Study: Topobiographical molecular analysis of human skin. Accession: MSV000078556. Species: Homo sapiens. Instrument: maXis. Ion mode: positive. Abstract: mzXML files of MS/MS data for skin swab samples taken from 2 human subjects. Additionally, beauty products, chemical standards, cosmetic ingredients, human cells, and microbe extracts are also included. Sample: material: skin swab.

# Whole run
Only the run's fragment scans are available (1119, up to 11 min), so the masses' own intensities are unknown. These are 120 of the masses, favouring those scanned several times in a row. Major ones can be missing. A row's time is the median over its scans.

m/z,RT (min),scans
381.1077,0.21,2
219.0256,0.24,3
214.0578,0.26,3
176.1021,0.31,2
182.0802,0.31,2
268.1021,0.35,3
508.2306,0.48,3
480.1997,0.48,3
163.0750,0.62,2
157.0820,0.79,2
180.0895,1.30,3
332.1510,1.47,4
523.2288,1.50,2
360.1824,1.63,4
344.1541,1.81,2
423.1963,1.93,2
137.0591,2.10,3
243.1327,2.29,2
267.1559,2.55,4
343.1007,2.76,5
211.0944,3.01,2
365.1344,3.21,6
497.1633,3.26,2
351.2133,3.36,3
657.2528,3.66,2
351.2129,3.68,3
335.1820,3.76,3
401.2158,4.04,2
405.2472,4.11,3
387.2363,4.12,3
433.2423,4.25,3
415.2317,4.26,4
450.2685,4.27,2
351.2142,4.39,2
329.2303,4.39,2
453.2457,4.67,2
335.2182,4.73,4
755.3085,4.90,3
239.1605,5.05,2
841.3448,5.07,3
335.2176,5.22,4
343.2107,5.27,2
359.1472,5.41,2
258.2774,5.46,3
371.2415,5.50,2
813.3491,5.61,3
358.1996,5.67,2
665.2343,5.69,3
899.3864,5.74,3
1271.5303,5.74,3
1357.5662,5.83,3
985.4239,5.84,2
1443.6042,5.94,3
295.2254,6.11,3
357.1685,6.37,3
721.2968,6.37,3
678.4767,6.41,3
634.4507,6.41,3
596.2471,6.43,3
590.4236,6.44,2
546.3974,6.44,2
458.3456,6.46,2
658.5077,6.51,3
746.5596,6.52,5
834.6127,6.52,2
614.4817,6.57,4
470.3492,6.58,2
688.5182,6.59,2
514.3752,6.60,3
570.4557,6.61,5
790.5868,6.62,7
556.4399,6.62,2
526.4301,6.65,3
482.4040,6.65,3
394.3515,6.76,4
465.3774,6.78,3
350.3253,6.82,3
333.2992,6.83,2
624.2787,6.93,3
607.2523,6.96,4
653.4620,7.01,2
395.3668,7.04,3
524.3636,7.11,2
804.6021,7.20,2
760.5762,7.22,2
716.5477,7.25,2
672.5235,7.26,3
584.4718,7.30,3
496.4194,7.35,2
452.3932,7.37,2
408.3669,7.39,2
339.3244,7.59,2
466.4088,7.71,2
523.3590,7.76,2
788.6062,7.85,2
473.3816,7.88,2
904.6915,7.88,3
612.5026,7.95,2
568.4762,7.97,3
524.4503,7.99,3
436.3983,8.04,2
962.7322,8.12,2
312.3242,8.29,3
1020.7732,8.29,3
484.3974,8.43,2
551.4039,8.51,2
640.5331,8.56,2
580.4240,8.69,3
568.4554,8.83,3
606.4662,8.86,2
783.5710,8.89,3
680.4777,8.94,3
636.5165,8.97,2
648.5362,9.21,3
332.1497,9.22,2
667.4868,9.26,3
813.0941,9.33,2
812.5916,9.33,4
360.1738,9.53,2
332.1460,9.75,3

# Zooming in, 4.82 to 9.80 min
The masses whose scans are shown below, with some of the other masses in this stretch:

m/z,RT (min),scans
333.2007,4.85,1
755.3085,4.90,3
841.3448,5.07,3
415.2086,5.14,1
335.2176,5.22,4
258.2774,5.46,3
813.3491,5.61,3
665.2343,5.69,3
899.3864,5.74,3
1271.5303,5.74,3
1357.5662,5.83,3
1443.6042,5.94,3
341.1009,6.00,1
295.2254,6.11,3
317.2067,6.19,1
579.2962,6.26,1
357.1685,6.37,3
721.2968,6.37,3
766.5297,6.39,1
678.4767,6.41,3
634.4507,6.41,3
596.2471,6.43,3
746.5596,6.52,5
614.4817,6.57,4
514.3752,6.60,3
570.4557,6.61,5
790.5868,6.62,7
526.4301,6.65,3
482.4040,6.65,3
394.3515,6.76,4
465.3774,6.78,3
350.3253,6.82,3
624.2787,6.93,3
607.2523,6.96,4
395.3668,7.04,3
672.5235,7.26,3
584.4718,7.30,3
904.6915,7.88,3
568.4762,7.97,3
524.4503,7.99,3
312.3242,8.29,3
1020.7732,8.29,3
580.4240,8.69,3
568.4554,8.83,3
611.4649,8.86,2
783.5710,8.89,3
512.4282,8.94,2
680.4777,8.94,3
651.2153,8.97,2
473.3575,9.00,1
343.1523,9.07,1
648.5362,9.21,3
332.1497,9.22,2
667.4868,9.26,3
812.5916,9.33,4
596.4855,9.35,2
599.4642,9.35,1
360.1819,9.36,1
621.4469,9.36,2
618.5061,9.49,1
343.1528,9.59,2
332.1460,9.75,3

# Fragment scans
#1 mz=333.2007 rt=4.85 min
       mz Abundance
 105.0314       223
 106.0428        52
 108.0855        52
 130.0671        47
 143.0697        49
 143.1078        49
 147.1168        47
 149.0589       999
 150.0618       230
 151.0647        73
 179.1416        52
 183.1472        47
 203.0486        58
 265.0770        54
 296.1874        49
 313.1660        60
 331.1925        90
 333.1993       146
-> Ion formula C18H30NaO4+; adduct and structure open. This ion alone may not settle the call. (p = 0.91).
Peaks:
- 143.0697 = C7H11O3+ (C11H19NaO lost)
- 147.1168 = C11H15+ (C7H15NaO4 lost)
- 149.0589 = C9H9O2+
- 333.1993 = C18H30NaO4+ precursor

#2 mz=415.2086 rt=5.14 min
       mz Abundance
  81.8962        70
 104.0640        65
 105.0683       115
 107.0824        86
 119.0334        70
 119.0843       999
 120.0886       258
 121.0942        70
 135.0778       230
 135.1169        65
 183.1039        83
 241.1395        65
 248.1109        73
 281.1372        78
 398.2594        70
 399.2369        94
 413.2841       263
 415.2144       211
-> Ion formula C22H32NaO6+; adduct and structure open. (p = 0.93).
Structure candidates for C22H32O6 [M+Na]+, most likely first:
- CC(=O)OC1(C)C(OC(=O)C2(C)OC2C)CCC2(C)CC(=O)C(=C(C)C)CC21 (0.31)
- none of these (0.69)
Peaks:
- 119.0334 = C4H7O4+
- 135.1169 = C10H15+

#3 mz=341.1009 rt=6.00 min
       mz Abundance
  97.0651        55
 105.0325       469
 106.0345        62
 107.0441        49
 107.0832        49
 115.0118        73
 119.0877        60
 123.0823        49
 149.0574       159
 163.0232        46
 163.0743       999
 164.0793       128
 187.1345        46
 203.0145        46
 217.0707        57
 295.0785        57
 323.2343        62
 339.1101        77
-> Ion formula C19H17O6+; adduct and structure open. (p = 0.98).
Peaks:
- 97.0651 = C6H9O+
- 105.0325 = C7H5O+
- 107.0832 = C8H11+
- 149.0574 = C9H9O2+ (C10H8O4 lost)
- 163.0232 = C5H7O6+ (C14H10 lost)
- 163.0743 = C10H11O2+ (C9H6O4 lost)

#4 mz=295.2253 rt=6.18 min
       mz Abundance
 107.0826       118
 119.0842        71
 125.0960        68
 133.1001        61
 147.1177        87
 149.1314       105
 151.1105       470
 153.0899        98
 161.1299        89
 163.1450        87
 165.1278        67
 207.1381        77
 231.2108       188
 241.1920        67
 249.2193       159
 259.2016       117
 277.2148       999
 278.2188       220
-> Ion formula C16H32NaO3+; adduct and structure open. (p = 1.00).
Peaks:
- 125.0960 = C8H13O+
- 133.1001 = C10H13+
- 147.1177 = C11H15+
- 149.1314 = C11H17+
- 151.1105 = C10H15O+
- 249.2193 = C15H30NaO+ (CH2O2 lost)
- 277.2148 = C16H30NaO2+ (H2O lost)

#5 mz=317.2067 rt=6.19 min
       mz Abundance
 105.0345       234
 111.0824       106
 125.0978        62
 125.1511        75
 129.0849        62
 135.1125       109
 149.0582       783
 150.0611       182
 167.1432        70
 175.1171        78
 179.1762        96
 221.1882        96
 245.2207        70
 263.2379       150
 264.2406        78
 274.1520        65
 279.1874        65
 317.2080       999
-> Ion formula C18H30NaO3+; adduct and structure open. This ion alone may not settle the call. (p = 0.93).
Peaks:
- 105.0345 = C7H5O+
- 167.1432 = C11H19O+ (C7H11NaO2 lost)
- 317.2080 = C18H30NaO3+ precursor

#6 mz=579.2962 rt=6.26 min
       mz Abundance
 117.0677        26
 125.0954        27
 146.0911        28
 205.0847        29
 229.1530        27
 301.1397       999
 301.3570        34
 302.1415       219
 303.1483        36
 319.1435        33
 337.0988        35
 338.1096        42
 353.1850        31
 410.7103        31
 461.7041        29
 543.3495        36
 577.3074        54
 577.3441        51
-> Ion formula C32H44NaO8+; adduct and structure open. (p = 0.91)

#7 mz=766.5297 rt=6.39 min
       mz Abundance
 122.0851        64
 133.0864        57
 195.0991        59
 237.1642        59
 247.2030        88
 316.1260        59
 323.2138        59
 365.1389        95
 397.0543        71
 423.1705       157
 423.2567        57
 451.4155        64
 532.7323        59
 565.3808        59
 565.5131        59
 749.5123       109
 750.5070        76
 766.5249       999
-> Best ion formula, uncertain: C39H76NO13+. This spectrum alone may not be enough to confirm it. (p = 0.53).
Peaks:
- 133.0864 = C6H13O3+
- 195.0991 = C11H15O3+
- 237.1642 = C18H21+
- 247.2030 = C17H27O+
- 423.2567 = C20H39O9+
- 451.4155 = C29H55O3+
- 565.5131 = C36H69O4+
- 766.5249 = C39H76NO13+ precursor

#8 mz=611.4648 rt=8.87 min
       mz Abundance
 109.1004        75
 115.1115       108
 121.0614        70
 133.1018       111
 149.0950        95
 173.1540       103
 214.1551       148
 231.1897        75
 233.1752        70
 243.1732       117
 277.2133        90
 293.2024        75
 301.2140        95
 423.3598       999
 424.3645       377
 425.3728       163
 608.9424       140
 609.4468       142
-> Best ion formula, uncertain: C39H63O5+. This spectrum alone may not be enough to confirm it. (p = 0.59).
Peaks:
- 109.1004 = C8H13+
- 115.1115 = C7H15O+
- 133.1018 = C10H13+
- 149.0950 = C10H13O+
- 173.1540 = C10H21O2+
- 233.1752 = C12H25O4+
- 243.1732 = C17H23O+
- 277.2133 = C18H29O2+
- 301.2140 = C20H29O2+
- 423.3598 = C30H47O+ (C9H16O4 lost)
- 425.3728 = C30H49O+ (C9H14O4 lost)

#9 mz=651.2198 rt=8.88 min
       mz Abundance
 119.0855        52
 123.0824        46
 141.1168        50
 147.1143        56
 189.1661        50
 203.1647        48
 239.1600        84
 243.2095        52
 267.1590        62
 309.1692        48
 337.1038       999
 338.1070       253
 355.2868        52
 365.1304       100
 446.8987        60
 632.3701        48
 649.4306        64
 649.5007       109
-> Best ion formula, uncertain: C36H36NaO10+. This scan alone may not settle the call. (p = 0.76).
Peaks:
- 119.0855 = C9H11+
- 203.1647 = C11H23O3+
- 267.1590 = C15H23O4+

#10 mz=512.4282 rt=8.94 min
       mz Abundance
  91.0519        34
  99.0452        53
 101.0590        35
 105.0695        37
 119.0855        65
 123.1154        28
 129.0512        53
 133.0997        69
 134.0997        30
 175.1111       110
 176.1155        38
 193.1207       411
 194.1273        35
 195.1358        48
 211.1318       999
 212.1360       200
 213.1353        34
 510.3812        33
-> Best ion formula, uncertain: C30H58NO5+. (p = 0.57).
Peaks:
- 99.0452 = C5H7O2+
- 119.0855 = C9H11+
- 133.0997 = C10H13+
- 175.1111 = C12H15O+
- 193.1207 = C12H17O2+
- 195.1358 = C12H19O2+
- 211.1318 = C12H19O3+

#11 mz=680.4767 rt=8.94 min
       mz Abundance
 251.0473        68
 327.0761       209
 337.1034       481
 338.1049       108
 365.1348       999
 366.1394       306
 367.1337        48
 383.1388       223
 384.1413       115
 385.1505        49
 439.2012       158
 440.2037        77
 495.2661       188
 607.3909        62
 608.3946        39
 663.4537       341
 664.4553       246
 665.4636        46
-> Best ion formula, uncertain: C42H67NO4P+. This scan alone may not settle the call.

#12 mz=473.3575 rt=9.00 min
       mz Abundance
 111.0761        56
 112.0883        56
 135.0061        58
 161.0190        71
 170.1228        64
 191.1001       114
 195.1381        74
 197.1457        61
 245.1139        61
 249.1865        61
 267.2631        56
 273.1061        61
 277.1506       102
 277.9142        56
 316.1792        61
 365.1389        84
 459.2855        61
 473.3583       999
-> Best ion formula, uncertain: C28H50NaO4+. This ion alone may not settle the call.

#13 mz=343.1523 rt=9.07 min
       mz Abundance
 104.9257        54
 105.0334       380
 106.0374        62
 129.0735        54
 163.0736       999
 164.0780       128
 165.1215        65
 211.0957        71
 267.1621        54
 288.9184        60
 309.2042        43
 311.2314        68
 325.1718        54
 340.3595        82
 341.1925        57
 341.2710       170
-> [M+H]+ of C20H22O5; best candidate, uncertain: Di(propylene glycol) dibenzoate, CC(COCC(C)OC(=O)c1ccccc1)OC(=O)c1ccccc1. This scan alone may not settle the call. (p = 0.64).
Structure candidates for C20H22O5 [M+H]+, most likely first:
- Di(propylene glycol) dibenzoate, CC(COCC(C)OC(=O)c1ccccc1)OC(=O)c1ccccc1 (0.64)
- 2-(2-benzoyloxypropoxy)propyl benzoate, CC(COC(=O)c1ccccc1)OCC(C)OC(=O)c1ccccc1 (0.08)
- 3-(3-benzoyloxypropoxy)propyl benzoate, O=C(OCCCOCCCOC(=O)c1ccccc1)c1ccccc1 (0.08)
- none of these (0.20)
Peaks:
- 105.0334 = C7H5O+
- 163.0736 = C10H11O2+ (C10H12O3 lost)
- 211.0957 = C11H15O4+ (C9H8O lost)

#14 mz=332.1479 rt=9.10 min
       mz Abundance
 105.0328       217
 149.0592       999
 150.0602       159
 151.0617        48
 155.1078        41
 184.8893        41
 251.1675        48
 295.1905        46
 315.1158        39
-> [M+NH4]+ of C18H18O5; probably Diethylene glycol dibenzoate, O=C(OCCOCCOC(=O)c1ccccc1)c1ccccc1 or a near isomer. (p = 0.88).
Structure candidates for C18H18O5 [M+NH4]+, most likely first:
- Diethylene glycol dibenzoate, O=C(OCCOCCOC(=O)c1ccccc1)c1ccccc1 (0.48)
- none of these (0.52)
Peaks:
- 105.0328 = C7H5O+
- 149.0592 = C9H9O2+ (C9H13NO3 lost)

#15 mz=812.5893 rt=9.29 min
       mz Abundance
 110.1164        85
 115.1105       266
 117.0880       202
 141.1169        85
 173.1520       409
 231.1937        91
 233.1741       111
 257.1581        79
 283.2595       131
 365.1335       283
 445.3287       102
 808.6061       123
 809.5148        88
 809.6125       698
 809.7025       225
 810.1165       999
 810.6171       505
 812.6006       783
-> Best ion formula, uncertain: C45H82NO11+. This ion alone may not settle the call.

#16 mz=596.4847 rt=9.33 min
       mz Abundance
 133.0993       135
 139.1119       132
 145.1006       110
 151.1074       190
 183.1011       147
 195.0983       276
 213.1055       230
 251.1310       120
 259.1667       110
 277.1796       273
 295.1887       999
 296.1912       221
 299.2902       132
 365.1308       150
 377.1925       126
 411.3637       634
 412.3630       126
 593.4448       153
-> Best ion formula, uncertain: C35H66NO6+. This scan alone may not settle the call. (p = 0.89).
Peaks:
- 133.0993 = C10H13+
- 139.1119 = C9H15O+
- 145.1006 = C11H13+
- 183.1011 = C10H15O3+
- 195.0983 = C11H15O3+
- 259.1667 = C17H23O2+
- 277.1796 = C17H25O3+
- 295.1887 = C17H27O4+
- 299.2902 = C19H39O2+

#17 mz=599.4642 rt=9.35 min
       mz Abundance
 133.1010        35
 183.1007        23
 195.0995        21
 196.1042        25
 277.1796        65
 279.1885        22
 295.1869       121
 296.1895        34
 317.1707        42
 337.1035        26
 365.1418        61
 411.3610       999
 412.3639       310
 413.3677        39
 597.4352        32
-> Best ion formula, uncertain: C38H63O5+. This scan alone may not settle the call. (p = 0.56).
Peaks:
- 277.1796 = C17H25O3+
- 295.1869 = C17H27O4+
- 317.1707 = C19H25O4+
- 411.3610 = C29H47O+ (C9H16O4 lost)

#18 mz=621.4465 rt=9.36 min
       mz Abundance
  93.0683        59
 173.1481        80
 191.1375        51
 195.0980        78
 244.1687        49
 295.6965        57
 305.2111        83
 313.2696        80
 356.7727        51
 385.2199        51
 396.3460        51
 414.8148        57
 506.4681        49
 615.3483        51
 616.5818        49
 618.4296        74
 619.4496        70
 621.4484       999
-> Best ion formula, uncertain: C38H62NaO5+. This ion alone may not settle the call.

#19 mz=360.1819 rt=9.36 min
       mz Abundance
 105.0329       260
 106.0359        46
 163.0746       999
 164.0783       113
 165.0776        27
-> [M+NH4]+ of C20H22O5; probably Di(propylene glycol) dibenzoate, CC(COCC(C)OC(=O)c1ccccc1)OC(=O)c1ccccc1 or a near isomer. (p = 0.83).
Structure candidates for C20H22O5 [M+NH4]+, most likely first:
- Di(propylene glycol) dibenzoate, CC(COCC(C)OC(=O)c1ccccc1)OC(=O)c1ccccc1 (0.34)
- 2-(2-benzoyloxypropoxy)propyl benzoate, CC(COC(=O)c1ccccc1)OCC(C)OC(=O)c1ccccc1 (0.14)
- 2-(1-benzoyloxypropan-2-yloxy)propyl benzoate, CC(COC(=O)c1ccccc1)OC(C)COC(=O)c1ccccc1 (0.06)
- 3-(3-benzoyloxypropoxy)propyl benzoate, O=C(OCCCOCCCOC(=O)c1ccccc1)c1ccccc1 (0.04)
- none of these (0.42)
Peaks:
- 105.0329 = C7H5O+
- 163.0746 = C10H11O2+ (C10H15NO3 lost)

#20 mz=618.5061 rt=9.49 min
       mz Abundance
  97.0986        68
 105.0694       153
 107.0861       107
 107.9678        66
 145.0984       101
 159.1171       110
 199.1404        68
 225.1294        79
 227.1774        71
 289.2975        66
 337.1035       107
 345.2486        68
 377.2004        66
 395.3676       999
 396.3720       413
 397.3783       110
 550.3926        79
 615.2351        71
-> Best ion formula, uncertain: C38H68NO5+.
Peaks:
- 105.0694 = C8H9+
- 107.0861 = C8H11+
- 159.1171 = C12H15+
- 227.1774 = C17H23+
- 395.3676 = C29H47+

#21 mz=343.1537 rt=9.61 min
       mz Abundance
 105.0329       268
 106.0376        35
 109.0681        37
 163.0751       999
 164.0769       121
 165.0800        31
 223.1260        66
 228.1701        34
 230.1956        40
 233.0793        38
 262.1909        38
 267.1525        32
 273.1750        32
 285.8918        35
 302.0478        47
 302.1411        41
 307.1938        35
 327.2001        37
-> Tentatively Di(propylene glycol) dibenzoate, CC(COCC(C)OC(=O)c1ccccc1)OC(=O)c1ccccc1 or a related isomer (C20H22O5, [M+H]+). This scan alone may not settle the call. (p = 0.65).
Structure candidates for C20H22O5 [M+H]+, most likely first:
- Di(propylene glycol) dibenzoate, CC(COCC(C)OC(=O)c1ccccc1)OC(=O)c1ccccc1 (0.42)
- 2-(2-benzoyloxypropoxy)propyl benzoate, CC(COC(=O)c1ccccc1)OCC(C)OC(=O)c1ccccc1 (0.10)
- 3-(3-benzoyloxypropoxy)propyl benzoate, O=C(OCCCOCCCOC(=O)c1ccccc1)c1ccccc1 (0.09)
- none of these (0.39)
Peaks:
- 105.0329 = C7H5O+
- 163.0751 = C10H11O2+ (C10H12O3 lost)

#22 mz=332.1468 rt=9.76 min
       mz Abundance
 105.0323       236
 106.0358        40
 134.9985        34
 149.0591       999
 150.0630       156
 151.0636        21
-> [M+NH4]+ of C18H18O5; probably Diethylene glycol dibenzoate, O=C(OCCOCCOC(=O)c1ccccc1)c1ccccc1 or a near isomer. (p = 0.88). Likely class: Benzene and substituted derivatives.
Structure candidates for C18H18O5 [M+NH4]+, most likely first:
- Diethylene glycol dibenzoate, O=C(OCCOCCOC(=O)c1ccccc1)c1ccccc1 (0.48)
- none of these (0.52)
Peaks:
- 105.0323 = C7H5O+
- 149.0591 = C9H9O2+ (C9H13NO3 lost)

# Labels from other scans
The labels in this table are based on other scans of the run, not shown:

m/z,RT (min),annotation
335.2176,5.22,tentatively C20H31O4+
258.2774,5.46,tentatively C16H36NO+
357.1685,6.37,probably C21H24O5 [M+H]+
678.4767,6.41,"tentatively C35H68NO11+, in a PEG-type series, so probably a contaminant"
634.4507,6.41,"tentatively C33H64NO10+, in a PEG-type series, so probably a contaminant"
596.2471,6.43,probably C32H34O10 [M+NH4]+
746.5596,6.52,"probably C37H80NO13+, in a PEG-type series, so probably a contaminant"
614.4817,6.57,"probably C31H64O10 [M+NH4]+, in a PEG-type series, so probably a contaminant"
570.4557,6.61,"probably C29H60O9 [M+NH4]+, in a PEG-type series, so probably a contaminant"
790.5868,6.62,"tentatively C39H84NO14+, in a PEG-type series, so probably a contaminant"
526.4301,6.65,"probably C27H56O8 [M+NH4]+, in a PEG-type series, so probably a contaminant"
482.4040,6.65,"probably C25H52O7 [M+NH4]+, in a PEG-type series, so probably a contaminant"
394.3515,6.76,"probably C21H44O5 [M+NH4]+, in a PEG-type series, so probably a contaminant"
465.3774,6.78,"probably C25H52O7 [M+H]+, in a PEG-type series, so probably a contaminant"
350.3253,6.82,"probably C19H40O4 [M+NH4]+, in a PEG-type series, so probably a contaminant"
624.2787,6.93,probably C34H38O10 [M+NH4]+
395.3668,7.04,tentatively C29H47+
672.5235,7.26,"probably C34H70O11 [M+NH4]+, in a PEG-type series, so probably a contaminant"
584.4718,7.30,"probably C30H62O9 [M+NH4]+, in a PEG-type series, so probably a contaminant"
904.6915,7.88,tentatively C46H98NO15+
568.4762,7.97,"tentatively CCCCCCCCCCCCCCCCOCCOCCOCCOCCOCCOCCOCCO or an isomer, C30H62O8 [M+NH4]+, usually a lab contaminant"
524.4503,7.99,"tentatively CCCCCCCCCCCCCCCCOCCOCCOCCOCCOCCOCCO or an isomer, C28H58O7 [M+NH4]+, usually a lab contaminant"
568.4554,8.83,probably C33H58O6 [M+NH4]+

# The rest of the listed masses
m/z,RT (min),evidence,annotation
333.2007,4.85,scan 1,probably C18H30NaO4+
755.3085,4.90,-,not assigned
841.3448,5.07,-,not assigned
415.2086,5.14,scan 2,C22H32NaO6+
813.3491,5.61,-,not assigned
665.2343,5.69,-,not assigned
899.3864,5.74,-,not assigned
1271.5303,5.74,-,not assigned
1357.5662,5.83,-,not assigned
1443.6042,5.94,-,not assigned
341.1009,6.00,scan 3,C19H17O6+
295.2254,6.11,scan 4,C16H32NaO3+
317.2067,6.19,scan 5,probably C18H30NaO3+
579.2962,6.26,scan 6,C32H44NaO8+
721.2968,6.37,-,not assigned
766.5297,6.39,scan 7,"tentatively C39H76NO13+, in a PEG-type series, so probably a contaminant"
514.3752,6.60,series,"likely an ethoxylated polymer, one of a series 44.026 Da apart in neutral mass"
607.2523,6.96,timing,probably [M+H]+ of the molecule that gives 624.2787 (C34H38O10)
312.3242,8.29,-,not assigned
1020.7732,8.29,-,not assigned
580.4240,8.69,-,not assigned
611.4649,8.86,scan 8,tentatively C39H63O5+
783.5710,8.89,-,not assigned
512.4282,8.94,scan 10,tentatively C30H58NO5+
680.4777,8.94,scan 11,tentatively C42H67NO4P+
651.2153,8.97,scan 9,tentatively C36H36NaO10+
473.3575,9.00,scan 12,tentatively C28H50NaO4+
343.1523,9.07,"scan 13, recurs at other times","tentatively Di(propylene glycol) dibenzoate, C20H22O5 [M+H]+, usually a lab contaminant (perhaps background, or a peak's tail)"
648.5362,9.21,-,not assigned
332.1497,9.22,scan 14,"likely Diethylene glycol dibenzoate or an isomer, C18H18O5 [M+NH4]+, usually a lab contaminant"
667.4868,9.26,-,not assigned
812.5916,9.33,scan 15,tentatively C45H82NO11+
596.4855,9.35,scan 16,tentatively C35H66NO6+
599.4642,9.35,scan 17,tentatively C38H63O5+
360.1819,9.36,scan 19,"likely Di(propylene glycol) dibenzoate or an isomer, C20H22O5 [M+NH4]+, usually a lab contaminant"
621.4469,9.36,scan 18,tentatively C38H62NaO5+
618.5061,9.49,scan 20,tentatively C38H68NO5+
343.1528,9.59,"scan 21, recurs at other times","tentatively Di(propylene glycol) dibenzoate or an isomer, C20H22O5 [M+H]+, usually a lab contaminant (perhaps background, or a peak's tail)"
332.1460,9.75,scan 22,"likely Diethylene glycol dibenzoate or an isomer, C18H18O5 [M+NH4]+, usually a lab contaminant"

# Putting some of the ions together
- At 6.93 min, 2 masses probably come from one molecule, C34H38O10: 624.2787 [M+NH4]+ and 607.2523 [M+H]+.